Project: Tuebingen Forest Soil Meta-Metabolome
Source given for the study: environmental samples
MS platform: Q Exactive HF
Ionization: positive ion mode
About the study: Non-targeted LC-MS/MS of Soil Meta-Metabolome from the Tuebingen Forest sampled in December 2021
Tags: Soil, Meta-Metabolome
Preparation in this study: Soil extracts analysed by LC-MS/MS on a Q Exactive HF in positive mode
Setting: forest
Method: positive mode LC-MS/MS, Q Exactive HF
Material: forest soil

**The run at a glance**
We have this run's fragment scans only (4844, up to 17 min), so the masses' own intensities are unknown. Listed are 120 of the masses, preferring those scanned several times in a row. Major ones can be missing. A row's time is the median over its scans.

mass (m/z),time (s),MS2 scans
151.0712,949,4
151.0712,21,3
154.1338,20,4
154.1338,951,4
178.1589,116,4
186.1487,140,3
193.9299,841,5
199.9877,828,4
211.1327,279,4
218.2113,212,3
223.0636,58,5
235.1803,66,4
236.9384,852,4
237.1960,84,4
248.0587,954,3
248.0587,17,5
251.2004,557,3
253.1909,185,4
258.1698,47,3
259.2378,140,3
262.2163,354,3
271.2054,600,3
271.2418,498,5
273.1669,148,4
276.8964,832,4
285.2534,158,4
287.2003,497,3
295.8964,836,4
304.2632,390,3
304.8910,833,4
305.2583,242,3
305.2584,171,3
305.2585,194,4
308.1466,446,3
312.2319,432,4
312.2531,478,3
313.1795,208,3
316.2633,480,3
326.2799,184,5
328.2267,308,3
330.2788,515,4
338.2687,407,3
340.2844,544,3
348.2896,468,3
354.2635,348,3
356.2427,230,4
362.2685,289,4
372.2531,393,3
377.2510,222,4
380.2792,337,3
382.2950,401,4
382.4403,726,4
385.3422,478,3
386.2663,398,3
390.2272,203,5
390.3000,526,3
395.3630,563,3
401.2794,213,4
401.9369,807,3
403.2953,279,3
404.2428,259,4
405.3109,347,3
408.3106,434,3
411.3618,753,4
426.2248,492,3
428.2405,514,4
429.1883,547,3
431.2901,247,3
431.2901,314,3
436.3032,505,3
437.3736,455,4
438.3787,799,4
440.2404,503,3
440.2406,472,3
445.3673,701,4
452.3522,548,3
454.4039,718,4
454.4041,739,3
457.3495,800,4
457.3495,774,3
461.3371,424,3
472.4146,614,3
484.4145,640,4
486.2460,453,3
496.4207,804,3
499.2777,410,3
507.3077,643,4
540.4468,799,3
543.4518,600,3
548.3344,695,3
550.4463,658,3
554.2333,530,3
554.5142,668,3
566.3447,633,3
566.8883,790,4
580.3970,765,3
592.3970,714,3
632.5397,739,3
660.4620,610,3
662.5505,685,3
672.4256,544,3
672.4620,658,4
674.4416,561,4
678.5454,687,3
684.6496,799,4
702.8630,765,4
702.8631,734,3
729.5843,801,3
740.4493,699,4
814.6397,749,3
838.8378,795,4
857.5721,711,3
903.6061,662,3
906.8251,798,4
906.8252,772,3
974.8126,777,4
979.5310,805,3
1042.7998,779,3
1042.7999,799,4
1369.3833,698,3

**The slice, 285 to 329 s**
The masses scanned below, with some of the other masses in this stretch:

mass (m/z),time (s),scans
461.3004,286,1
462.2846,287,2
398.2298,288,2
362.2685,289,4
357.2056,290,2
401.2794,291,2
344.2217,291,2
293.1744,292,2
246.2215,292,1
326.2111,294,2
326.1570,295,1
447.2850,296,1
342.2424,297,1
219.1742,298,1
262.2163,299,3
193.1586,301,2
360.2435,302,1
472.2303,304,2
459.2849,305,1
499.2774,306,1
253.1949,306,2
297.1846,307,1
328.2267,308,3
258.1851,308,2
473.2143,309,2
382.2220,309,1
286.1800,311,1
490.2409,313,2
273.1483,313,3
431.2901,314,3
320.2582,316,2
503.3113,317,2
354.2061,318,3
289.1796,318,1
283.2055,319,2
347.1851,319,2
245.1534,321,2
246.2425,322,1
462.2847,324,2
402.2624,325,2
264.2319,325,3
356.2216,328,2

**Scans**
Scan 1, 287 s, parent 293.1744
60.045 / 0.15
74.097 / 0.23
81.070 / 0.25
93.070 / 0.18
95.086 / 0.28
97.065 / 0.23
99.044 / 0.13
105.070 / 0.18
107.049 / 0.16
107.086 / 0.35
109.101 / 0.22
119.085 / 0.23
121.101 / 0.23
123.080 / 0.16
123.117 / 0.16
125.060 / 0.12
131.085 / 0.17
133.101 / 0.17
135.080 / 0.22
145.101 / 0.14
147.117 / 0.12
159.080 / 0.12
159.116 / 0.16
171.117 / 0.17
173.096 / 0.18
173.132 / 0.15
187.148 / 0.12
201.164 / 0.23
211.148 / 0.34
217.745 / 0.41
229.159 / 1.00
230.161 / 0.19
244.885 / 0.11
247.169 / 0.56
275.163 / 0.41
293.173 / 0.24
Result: Likely formula C17H24O4 ([M+H]+, ion C17H25O4+).
Chance of each structure for C17H24O4 [M+H]+: Aquilarabietic acid K, CC1(C(=O)O)CCCC2(C)C3CCC(=O)CC3C(=O)CC12 40%; CC1(C(=O)O)CCCC2(C)C1CCC13OC1C(=O)CCC23 6%; CC1(C(=O)O)CCCC2(C)C1CCC1=CC(=O)CCC12O 5%; other 49%
Assigned peaks: 81.070: C6H9+; 93.070: C7H9+; 95.086: C7H11+; 97.065: C6H9O+; 99.044: C5H7O2+; 105.070: C8H9+; 107.049: C7H7O+; 107.086: C8H11+; 109.101: C8H13+; 119.085: C9H11+; 123.080: C8H11O+; 125.060: C7H9O2+; 135.080: C9H11O+; 159.080: C11H11O+; 171.117: C13H15+; 173.096: C12H13O+; 187.148: C14H19+; 201.164: C15H21+; 211.148: C16H19+; 229.159: C16H21O+; 247.169: C16H23O2+; 293.173: precursor

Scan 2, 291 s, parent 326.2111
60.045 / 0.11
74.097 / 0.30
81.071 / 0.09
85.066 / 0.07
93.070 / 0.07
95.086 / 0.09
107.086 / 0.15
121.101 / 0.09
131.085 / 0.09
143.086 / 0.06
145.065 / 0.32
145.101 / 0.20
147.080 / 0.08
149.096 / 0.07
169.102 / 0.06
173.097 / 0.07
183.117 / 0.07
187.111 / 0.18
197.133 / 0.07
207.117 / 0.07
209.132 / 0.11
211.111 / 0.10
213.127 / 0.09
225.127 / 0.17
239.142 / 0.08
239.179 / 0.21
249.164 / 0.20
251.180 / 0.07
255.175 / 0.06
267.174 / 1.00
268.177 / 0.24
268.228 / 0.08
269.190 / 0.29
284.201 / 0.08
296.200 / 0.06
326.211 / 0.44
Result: Composition C21H28NO2+; not identified further.
Assigned peaks: 60.045: C2H6NO+; 74.097: C4H12N+; 81.071: C6H9+; 85.066: C5H9O+; 93.070: C7H9+; 95.086: C7H11+; 107.086: C8H11+; 143.086: C11H11+; 145.065: C10H9O+; 147.080: C10H11O+; 149.096: C10H13O+; 169.102: C13H13+; 173.097: C12H13O+; 183.117: C14H15+; 187.111: C13H15O+; 197.133: C15H17+; 207.117: C16H15+; 209.132: C16H17+; 211.111: C15H15O+; 213.127: C15H17O+; 225.127: C16H17O+; 239.179: C18H23+; 249.164: C19H21+; 251.180: C19H23+; 255.175: C18H23O+; 267.174: C19H23O+; 269.190: C19H25O+; 284.201: C19H26NO+; 296.200: C20H26NO+; 326.211: precursor

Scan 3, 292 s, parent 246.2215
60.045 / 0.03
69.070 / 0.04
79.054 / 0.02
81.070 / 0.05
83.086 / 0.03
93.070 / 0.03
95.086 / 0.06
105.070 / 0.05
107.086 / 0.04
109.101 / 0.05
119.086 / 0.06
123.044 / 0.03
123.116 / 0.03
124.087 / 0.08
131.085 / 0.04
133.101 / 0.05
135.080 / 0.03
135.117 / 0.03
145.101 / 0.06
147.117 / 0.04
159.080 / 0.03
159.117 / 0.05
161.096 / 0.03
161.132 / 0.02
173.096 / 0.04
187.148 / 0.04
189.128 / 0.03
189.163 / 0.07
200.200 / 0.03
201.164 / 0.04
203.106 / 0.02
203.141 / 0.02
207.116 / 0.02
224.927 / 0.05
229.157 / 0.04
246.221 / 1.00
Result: Composition C17H28N+; not identified further.
Assigned peaks: 69.070: C5H9+; 79.054: C6H7+; 81.070: C6H9+; 83.086: C6H11+; 93.070: C7H9+; 95.086: C7H11+; 105.070: C8H9+; 107.086: C8H11+; 109.101: C8H13+; 119.086: C9H11+; 161.132: C12H17+; 187.148: C14H19+; 189.163: C14H21+; 201.164: C15H21+; 246.221: precursor

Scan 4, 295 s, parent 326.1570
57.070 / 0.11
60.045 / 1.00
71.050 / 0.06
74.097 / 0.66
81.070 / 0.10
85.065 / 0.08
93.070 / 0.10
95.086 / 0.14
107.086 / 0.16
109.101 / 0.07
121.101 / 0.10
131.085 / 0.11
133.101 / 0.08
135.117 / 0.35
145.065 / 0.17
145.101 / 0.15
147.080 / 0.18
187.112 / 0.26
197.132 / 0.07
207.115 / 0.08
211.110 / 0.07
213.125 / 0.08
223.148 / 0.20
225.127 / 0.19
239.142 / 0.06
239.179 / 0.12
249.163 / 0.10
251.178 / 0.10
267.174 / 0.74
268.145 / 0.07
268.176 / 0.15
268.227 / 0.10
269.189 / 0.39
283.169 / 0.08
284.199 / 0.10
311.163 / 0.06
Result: By mass alone: 109.101 C8H13+, 107.086 C8H11+, 95.086 C7H11+, 93.070 C7H9+, 85.065 C5H9O+, 81.070 C6H9+, 71.050 C4H7O+, 57.070 C4H9+. No confident formula. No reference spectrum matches.

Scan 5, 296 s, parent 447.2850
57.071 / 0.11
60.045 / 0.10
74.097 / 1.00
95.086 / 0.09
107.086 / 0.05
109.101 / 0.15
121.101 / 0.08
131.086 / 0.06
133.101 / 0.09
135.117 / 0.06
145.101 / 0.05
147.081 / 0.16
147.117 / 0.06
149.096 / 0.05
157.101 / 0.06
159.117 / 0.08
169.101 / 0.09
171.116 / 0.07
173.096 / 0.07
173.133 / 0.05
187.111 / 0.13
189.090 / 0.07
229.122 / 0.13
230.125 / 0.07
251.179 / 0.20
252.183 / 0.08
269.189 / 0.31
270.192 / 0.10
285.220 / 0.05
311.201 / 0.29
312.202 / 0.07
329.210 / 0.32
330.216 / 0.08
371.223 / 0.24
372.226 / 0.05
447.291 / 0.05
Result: Best ion formula, uncertain: C25H39N2O5+.
Chance of each structure for C25H38N2O5 [M+H]+: CC(=O)OC1CCC2(C)C(=CCC3C2CCC2(C)C3CC(C(C)[N+](=O)[O-])C2C(C)=NO)C1 13%; other 87%
Assigned peaks: 57.071: C4H9+; 60.045: C2H6NO+; 74.097: C4H12N+; 95.086: C7H11+; 107.086: C8H11+; 109.101: C8H13+; 147.081: C10H11O+; 149.096: C10H13O+; 157.101: C12H13+; 169.101: C13H13+; 171.116: C13H15+; 173.096: C12H13O+; 187.111: C13H15O+; 189.090: C12H13O2+; 229.122: C15H17O2+; 251.179: C19H23+; 269.189: C19H25O+; 285.220: C20H29O+; 311.201: C21H27O2+; 371.223: C23H31O4+

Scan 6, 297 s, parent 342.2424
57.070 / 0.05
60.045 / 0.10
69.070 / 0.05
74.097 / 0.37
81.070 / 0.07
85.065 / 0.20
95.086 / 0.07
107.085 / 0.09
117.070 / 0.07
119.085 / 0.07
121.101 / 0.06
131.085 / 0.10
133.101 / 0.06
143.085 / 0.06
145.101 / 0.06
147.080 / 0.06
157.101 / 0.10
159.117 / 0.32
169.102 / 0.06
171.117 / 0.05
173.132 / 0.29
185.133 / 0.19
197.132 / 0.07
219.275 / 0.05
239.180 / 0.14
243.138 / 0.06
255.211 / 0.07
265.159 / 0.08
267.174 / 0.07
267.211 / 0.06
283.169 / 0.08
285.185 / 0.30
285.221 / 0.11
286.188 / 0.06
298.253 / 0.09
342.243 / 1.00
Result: Composition C22H32NO2+; not identified further.
Assigned peaks: 57.070: C4H9+; 60.045: C2H6NO+; 69.070: C5H9+; 74.097: C4H12N+; 81.070: C6H9+; 85.065: C5H9O+; 95.086: C7H11+; 107.085: C8H11+; 117.070: C9H9+; 119.085: C9H11+; 143.085: C11H11+; 147.080: C10H11O+; 157.101: C12H13+; 169.102: C13H13+; 171.117: C13H15+; 185.133: C14H17+; 197.132: C15H17+; 239.180: C18H23+; 243.138: C16H19O2+; 255.211: C19H27+; 265.159: C19H21O+; 267.174: C19H23O+; 267.211: C20H27+; 283.169: C19H23O2+; 285.185: C19H25O2+; 285.221: C20H29O+; 298.253: C21H32N+; 342.243: precursor

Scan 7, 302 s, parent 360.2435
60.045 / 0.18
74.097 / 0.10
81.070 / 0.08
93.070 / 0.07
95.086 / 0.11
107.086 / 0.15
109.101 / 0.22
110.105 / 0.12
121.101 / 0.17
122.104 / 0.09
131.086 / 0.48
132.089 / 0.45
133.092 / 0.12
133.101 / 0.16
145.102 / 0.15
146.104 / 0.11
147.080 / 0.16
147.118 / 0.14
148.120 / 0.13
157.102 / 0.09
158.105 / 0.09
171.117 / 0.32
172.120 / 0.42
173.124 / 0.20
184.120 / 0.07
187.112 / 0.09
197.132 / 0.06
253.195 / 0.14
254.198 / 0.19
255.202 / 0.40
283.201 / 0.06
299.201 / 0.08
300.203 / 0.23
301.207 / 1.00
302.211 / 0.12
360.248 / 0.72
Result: By mass alone: 171.117 C13H15+, 157.102 C12H13+, 147.080 C10H11O+, 109.101 C8H13+, 107.086 C8H11+, 95.086 C7H11+, 93.070 C7H9+, 81.070 C6H9+, 74.097 C4H12N+. No confident formula. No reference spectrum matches.

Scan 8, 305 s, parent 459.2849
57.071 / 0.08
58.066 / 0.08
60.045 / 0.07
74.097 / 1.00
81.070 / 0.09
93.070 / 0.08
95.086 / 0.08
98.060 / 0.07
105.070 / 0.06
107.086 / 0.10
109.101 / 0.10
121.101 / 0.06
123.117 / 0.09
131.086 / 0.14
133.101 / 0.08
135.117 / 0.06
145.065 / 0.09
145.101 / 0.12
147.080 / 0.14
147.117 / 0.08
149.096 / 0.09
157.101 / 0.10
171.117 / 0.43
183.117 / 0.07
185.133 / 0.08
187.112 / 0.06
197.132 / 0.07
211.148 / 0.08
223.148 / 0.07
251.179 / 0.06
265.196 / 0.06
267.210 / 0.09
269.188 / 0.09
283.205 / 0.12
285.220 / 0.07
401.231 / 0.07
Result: By mass alone: 171.117 C13H15+, 157.101 C12H13+, 149.096 C10H13O+, 109.101 C8H13+, 107.086 C8H11+, 105.070 C8H9+, 98.060 C5H8NO+, 95.086 C7H11+, 93.070 C7H9+. No confident formula. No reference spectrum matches.

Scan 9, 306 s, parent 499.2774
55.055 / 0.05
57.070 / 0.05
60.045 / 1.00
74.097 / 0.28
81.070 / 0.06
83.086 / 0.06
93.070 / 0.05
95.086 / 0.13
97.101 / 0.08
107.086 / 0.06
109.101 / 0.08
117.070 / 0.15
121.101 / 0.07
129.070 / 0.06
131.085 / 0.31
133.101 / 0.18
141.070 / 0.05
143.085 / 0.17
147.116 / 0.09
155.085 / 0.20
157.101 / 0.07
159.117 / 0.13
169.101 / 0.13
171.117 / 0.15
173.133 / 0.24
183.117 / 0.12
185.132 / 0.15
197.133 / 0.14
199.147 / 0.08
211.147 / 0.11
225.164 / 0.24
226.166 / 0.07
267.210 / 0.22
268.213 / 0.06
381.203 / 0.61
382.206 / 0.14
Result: By mass alone: 171.117 C13H15+, 169.101 C13H13+, 157.101 C12H13+, 155.085 C12H11+, 143.085 C11H11+, 141.070 C11H9+, 129.070 C10H9+, 117.070 C9H9+, 109.101 C8H13+, 107.086 C8H11+, 97.101 C7H13+, 95.086 C7H11+, 93.070 C7H9+, 83.086 C6H11+, 81.070 C6H9+, 74.097 C4H12N+. No confident formula. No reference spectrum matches.

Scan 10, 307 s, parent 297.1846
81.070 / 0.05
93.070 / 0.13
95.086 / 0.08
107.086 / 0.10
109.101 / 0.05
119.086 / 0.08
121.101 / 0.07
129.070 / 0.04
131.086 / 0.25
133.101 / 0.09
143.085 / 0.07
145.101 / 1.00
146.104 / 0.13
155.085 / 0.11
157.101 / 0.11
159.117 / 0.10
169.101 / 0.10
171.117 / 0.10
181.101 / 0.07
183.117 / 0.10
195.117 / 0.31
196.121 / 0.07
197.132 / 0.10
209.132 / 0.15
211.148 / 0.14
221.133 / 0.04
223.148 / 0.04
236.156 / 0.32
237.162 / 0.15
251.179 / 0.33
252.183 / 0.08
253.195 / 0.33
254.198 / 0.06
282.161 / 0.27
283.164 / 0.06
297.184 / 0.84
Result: Composition C20H25O2+; not identified further.
Assigned peaks: 81.070: C6H9+; 93.070: C7H9+; 95.086: C7H11+; 107.086: C8H11+; 109.101: C8H13+; 119.086: C9H11+; 143.085: C11H11+; 155.085: C12H11+; 157.101: C12H13+; 169.101: C13H13+; 171.117: C13H15+; 181.101: C14H13+; 183.117: C14H15+; 195.117: C15H15+; 197.132: C15H17+; 209.132: C16H17+; 211.148: C16H19+; 223.148: C17H19+; 236.156: C18H20+•; 251.179: C19H23+; 253.195: C19H25+; 282.161: C19H22O2+•; 297.184: precursor

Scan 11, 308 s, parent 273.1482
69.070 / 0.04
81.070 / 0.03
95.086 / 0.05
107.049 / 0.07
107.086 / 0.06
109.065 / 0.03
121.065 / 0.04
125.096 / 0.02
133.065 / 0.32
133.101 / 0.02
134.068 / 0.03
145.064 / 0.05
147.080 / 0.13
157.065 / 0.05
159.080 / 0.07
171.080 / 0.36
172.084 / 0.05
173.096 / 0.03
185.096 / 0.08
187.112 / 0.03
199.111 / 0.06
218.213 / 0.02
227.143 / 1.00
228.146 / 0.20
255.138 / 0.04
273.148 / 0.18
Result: Composition C17H21O3+; not identified further.
Assigned peaks: 69.070: C5H9+; 95.086: C7H11+; 107.049: C7H7O+; 107.086: C8H11+; 133.065: C9H9O+; 145.064: C10H9O+; 147.080: C10H11O+; 157.065: C11H9O+; 159.080: C11H11O+; 171.080: C12H11O+; 185.096: C13H13O+; 199.111: C14H15O+; 227.143: C16H19O+; 273.148: precursor

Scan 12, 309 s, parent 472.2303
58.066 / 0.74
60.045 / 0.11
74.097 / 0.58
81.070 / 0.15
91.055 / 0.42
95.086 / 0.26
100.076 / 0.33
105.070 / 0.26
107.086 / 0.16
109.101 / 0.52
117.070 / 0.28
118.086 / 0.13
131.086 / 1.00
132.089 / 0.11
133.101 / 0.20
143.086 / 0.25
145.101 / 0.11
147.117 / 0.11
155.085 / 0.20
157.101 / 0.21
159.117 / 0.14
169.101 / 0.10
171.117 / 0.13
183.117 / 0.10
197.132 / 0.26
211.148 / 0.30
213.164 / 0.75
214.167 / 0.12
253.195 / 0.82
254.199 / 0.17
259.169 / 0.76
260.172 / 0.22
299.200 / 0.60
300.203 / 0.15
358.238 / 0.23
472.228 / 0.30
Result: Best ion formula, uncertain: C24H35NNaO7+. This ion alone may not settle the call.
Assigned peaks: 58.066: C3H8N+; 60.045: C2H6NO+; 74.097: C4H12N+; 81.070: C6H9+; 91.055: C7H7+; 95.086: C7H11+; 100.076: C5H10NO+; 105.070: C8H9+; 107.086: C8H11+; 109.101: C8H13+; 117.070: C9H9+; 118.086: C5H12NO2+; 143.086: C11H11+; 155.085: C12H11+; 157.101: C12H13+; 169.101: C13H13+; 171.117: C13H15+; 183.117: C14H15+; 197.132: C15H17+; 211.148: C16H19+; 213.164: C16H21+; 253.195: C19H25+; 259.169: C17H23O2+; 299.200: C20H27O2+; 358.238: C22H32NO3+; 472.228: precursor

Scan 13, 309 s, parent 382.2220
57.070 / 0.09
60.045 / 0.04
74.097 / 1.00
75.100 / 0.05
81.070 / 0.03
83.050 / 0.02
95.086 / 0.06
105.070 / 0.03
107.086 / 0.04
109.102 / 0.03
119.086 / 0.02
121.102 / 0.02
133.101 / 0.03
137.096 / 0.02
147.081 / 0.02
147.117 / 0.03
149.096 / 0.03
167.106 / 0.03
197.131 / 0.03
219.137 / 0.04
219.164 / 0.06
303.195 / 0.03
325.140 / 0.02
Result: Composition C20H32NO6+; not identified further.
Assigned peaks: 57.070: C4H9+; 74.097: C4H12N+; 95.086: C7H11+; 107.086: C8H11+; 219.137: C14H19O2+

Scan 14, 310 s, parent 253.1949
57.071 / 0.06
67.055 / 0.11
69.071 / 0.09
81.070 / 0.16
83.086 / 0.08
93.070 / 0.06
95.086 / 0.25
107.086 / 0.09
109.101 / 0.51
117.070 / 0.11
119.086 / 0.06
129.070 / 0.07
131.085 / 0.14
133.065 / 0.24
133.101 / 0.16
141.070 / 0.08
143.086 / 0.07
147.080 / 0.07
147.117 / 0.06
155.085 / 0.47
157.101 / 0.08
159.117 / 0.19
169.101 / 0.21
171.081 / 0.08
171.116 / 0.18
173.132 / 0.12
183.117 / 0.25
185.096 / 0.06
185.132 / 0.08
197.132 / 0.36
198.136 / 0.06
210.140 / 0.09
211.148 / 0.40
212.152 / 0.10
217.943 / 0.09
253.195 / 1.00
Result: Composition C19H25+; not identified further.
Assigned peaks: 57.071: C4H9+; 67.055: C5H7+; 69.071: C5H9+; 81.070: C6H9+; 83.086: C6H11+; 93.070: C7H9+; 95.086: C7H11+; 107.086: C8H11+; 109.101: C8H13+; 117.070: C9H9+; 119.086: C9H11+; 129.070: C10H9+; 141.070: C11H9+; 143.086: C11H11+; 155.085: C12H11+; 157.101: C12H13+; 169.101: C13H13+; 171.116: C13H15+; 183.117: C14H15+; 185.132: C14H17+; 197.132: C15H17+; 210.140: C16H18+•; 211.148: C16H19+; 253.195: precursor

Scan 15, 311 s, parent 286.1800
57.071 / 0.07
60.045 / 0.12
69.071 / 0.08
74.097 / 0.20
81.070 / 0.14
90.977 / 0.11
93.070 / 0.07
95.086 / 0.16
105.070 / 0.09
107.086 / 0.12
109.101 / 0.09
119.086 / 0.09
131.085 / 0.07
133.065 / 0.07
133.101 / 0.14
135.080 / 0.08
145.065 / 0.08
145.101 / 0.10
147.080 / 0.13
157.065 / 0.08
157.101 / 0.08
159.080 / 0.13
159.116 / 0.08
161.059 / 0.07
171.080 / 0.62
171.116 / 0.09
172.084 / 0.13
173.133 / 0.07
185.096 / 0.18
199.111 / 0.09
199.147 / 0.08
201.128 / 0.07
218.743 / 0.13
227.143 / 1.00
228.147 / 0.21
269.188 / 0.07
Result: Likely formula C18H23NO2 ([M+H]+, ion C18H24NO2+).
Assigned peaks: 57.071: C4H9+; 60.045: C2H6NO+; 69.071: C5H9+; 74.097: C4H12N+; 81.070: C6H9+; 93.070: C7H9+; 95.086: C7H11+; 105.070: C8H9+; 107.086: C8H11+; 109.101: C8H13+; 119.086: C9H11+; 133.065: C9H9O+; 135.080: C9H11O+; 145.065: C10H9O+; 147.080: C10H11O+; 157.065: C11H9O+; 157.101: C12H13+; 159.080: C11H11O+; 161.059: C10H9O2+; 171.080: C12H11O+; 171.116: C13H15+; 185.096: C13H13O+; 199.111: C14H15O+; 199.147: C15H19+; 201.128: C14H17O+; 227.143: C16H19O+

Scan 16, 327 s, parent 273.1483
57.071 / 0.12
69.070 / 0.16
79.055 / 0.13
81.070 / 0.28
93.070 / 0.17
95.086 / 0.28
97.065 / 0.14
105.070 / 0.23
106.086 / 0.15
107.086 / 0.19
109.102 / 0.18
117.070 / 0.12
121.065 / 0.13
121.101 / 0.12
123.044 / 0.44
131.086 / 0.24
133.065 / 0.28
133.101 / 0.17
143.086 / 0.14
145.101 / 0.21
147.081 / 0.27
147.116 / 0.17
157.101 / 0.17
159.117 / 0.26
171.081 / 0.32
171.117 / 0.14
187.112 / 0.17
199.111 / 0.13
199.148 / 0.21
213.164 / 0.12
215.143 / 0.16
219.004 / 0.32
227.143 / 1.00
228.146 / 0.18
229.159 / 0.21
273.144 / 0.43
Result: Losses from the precursor: CO2 to 229.159, CH2O2 to 227.143, C2H2O3 to 199.148. By mass alone: 171.117 C13H15+, 157.101 C12H13+, 143.086 C11H11+, 123.044 C7H7O2+, 121.065 C8H9O+, 117.070 C9H9+, 109.102 C8H13+, 107.086 C8H11+, 106.086 C4H12NO2+, 105.070 C8H9+, 95.086 C7H11+, 93.070 C7H9+. No confident formula. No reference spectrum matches.

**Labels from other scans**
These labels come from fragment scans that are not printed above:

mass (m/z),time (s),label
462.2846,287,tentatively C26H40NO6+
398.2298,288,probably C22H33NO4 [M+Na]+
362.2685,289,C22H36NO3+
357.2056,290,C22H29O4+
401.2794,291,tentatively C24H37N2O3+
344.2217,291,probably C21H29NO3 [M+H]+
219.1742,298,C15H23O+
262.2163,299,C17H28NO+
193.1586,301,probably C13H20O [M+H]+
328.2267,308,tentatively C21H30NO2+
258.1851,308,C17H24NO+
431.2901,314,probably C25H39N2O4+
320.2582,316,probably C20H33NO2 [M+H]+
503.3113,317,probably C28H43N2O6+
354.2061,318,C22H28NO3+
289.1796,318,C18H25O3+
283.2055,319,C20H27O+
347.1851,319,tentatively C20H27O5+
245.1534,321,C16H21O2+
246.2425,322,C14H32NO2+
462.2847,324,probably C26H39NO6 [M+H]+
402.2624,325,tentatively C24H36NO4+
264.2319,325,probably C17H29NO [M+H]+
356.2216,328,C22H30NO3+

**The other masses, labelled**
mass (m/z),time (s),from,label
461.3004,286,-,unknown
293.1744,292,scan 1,probably C17H24O4 [M+H]+
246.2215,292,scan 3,C17H28N+
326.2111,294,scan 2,C21H28NO2+
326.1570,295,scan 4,unknown
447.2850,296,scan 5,tentatively C25H39N2O5+
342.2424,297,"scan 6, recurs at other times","C22H32NO2+ (perhaps background, or a peak's tail)"
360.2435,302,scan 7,unknown
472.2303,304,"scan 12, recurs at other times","tentatively C24H35NNaO7+ (perhaps background, or a peak's tail)"
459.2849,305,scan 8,unknown
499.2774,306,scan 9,unknown
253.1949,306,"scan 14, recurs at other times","C19H25+ (perhaps background, or a peak's tail)"
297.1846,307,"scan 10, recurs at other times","C20H25O2+ (perhaps background, or a peak's tail)"
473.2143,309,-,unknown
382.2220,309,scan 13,C20H32NO6+
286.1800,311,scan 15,probably C18H23NO2 [M+H]+
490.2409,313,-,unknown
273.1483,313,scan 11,C17H21O3+